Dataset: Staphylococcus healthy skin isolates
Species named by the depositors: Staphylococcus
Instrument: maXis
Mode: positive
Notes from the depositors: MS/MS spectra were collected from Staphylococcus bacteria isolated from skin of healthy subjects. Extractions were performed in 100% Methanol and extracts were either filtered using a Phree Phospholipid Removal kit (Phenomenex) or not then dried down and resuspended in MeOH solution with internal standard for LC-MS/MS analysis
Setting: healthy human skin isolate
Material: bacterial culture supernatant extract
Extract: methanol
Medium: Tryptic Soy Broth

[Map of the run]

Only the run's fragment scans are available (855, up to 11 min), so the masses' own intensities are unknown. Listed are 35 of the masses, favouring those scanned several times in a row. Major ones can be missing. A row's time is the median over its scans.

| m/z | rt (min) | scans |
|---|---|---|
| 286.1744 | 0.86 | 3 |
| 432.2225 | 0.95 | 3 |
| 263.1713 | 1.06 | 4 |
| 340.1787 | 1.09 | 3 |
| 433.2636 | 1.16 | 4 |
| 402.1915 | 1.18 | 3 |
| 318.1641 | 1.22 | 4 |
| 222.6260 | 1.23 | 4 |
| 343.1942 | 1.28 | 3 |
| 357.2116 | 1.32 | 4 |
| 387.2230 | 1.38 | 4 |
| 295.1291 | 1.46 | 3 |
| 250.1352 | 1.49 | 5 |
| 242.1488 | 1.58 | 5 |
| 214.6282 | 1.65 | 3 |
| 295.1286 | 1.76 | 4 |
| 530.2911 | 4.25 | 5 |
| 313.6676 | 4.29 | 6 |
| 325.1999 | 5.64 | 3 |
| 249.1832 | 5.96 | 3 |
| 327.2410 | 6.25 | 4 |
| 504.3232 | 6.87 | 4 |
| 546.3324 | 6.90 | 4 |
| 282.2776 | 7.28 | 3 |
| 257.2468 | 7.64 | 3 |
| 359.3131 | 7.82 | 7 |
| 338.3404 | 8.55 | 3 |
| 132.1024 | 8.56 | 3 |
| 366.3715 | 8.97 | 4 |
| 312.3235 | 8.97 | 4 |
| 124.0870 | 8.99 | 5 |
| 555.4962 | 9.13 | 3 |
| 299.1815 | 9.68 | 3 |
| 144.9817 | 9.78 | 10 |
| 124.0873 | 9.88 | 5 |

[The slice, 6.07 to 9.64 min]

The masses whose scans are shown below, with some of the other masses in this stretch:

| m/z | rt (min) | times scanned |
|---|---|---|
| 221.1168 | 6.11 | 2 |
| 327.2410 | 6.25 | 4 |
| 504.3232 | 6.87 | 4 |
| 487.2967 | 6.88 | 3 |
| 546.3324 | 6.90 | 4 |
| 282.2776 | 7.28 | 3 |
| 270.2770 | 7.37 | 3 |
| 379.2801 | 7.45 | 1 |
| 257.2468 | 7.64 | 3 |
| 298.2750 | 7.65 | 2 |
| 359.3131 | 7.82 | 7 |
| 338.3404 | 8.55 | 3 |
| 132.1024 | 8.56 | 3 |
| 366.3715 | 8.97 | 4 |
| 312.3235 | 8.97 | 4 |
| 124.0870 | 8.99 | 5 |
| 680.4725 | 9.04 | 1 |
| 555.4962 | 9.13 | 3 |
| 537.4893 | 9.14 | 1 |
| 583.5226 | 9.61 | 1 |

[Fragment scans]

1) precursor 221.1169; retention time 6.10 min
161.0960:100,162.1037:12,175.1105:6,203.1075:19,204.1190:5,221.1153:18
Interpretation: The ion is C13H17O3+.
Fragment ions: 221.1153 C13H17O3+ (precursor) | 203.1075 C13H15O2+ (loss of H2O) | 175.1105 C12H15O+ (loss of CH2O2) | 161.0960 C11H13O+ (loss of C2H4O2)

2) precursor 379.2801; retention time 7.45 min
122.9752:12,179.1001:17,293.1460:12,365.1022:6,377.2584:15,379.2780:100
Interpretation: Best ion formula, uncertain: C21H40NaO4+. Another ion of the same compound would help confirm this.

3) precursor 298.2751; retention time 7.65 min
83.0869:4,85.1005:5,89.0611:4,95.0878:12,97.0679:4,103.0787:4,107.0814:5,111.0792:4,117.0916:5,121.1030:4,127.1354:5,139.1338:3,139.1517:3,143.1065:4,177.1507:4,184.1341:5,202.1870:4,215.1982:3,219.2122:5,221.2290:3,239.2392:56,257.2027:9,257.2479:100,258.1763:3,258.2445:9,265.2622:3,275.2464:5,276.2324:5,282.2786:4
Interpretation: The ion is C18H36NO2+.
Fragment ions: 258.2445 C15H32NO2+ (loss of C3H4) | 257.2479 C16H33O2+ (loss of C2H3N) | 239.2392 C16H31O+ (loss of C2H5NO) | 219.2122 C16H27+ | 184.1341 C10H18NO2+ | 143.1065 C8H15O2+ | 117.0916 C6H13O2+ | 85.1005 C6H13+ | 83.0869 C6H11+

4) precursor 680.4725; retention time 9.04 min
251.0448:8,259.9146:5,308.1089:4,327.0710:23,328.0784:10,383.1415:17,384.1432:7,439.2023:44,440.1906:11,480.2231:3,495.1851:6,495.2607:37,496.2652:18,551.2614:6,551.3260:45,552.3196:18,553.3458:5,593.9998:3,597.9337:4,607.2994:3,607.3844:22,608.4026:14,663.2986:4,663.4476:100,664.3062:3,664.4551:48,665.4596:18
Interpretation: The ion is C42H67NO4P+. Likely class: Organic phosphoric acids and derivatives.
Fragment ions: 664.4551 C41H63NO4P+ (loss of CH4) | 663.4476 C42H64O4P+ (loss of NH3) | 607.3844 C38H56O4P+ (loss of C4H11N) | 553.3458 C34H50O4P+ | 552.3196 C33H47NO4P+ | 551.3260 C34H48O4P+ | 495.2607 C30H40O4P+ | 439.2023 C26H32O4P+ | 383.1415 C22H24O4P+ | 251.0448 C12H12O4P+

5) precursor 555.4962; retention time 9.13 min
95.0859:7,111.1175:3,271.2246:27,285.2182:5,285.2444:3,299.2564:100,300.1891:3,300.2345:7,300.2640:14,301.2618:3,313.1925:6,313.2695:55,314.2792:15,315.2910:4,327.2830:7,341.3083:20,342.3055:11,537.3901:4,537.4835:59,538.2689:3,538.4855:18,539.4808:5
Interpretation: C34H67O5+; most likely C34H66O5 as [M+H]+. No structure assigned. Likely class: Glycerolipids.
Fragment ions: 537.4835 C34H65O4+ (loss of H2O) | 341.3083 C21H41O3+ | 299.2564 C18H35O3+ | 285.2182 C20H29O+ | 271.2246 C16H31O3+ | 95.0859 C7H11+

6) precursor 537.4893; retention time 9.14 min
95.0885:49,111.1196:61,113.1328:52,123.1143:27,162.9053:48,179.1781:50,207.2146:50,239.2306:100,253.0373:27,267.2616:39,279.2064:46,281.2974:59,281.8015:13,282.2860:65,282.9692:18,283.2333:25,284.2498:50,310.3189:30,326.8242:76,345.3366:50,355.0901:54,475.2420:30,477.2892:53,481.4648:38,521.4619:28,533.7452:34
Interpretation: Best ion formula, uncertain: C34H65O4+. Another ion of the same compound would help confirm this.

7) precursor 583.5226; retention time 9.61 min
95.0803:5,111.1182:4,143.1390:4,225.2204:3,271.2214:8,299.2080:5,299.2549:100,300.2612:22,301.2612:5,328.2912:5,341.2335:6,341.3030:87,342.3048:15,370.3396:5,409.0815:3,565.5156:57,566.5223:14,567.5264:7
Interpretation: Best ion formula, uncertain: C36H71O5+.
Fragment ions: 565.5156 C36H69O4+ (loss of H2O) | 341.3030 C21H41O3+ | 299.2549 C18H35O3+ | 111.1182 C8H15+

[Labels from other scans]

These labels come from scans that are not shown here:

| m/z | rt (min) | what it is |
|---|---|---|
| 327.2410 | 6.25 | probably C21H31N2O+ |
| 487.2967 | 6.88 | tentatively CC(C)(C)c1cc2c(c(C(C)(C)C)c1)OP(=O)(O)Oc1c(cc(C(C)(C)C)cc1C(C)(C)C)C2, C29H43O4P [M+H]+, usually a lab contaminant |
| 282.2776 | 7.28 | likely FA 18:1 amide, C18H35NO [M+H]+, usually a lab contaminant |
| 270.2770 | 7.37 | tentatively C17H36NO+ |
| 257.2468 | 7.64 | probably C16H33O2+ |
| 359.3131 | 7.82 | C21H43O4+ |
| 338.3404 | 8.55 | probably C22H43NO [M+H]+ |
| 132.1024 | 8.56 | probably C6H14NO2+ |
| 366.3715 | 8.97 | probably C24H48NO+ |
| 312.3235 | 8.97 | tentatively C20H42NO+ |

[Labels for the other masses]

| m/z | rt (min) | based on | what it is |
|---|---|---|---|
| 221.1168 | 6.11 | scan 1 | C13H17O3+ |
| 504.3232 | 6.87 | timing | probably [M+NH4]+ of the molecule that gives 487.2967 (C29H43O4P), usually a lab contaminant |
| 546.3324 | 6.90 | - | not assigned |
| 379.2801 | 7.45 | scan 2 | tentatively C21H40NaO4+ |
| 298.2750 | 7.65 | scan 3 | C18H36NO2+ |
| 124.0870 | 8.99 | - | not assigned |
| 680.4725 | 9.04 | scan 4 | C42H67NO4P+ |
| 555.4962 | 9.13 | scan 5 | probably C34H66O5 [M+H]+ |
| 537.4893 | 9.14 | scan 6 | tentatively C34H65O4+ |
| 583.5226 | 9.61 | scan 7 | tentatively C36H71O5+ |

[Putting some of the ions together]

- At 6.88 min, 2 masses probably come from one molecule, tentatively CC(C)(C)c1cc2c(c(C(C)(C)C)c1)OP(=O)(O)Oc1c(cc(C(C)(C)C)cc1C(C)(C)C)C2 (C29H43O4P), usually a lab contaminant: 487.2967 [M+H]+ and 504.3232 [M+NH4]+.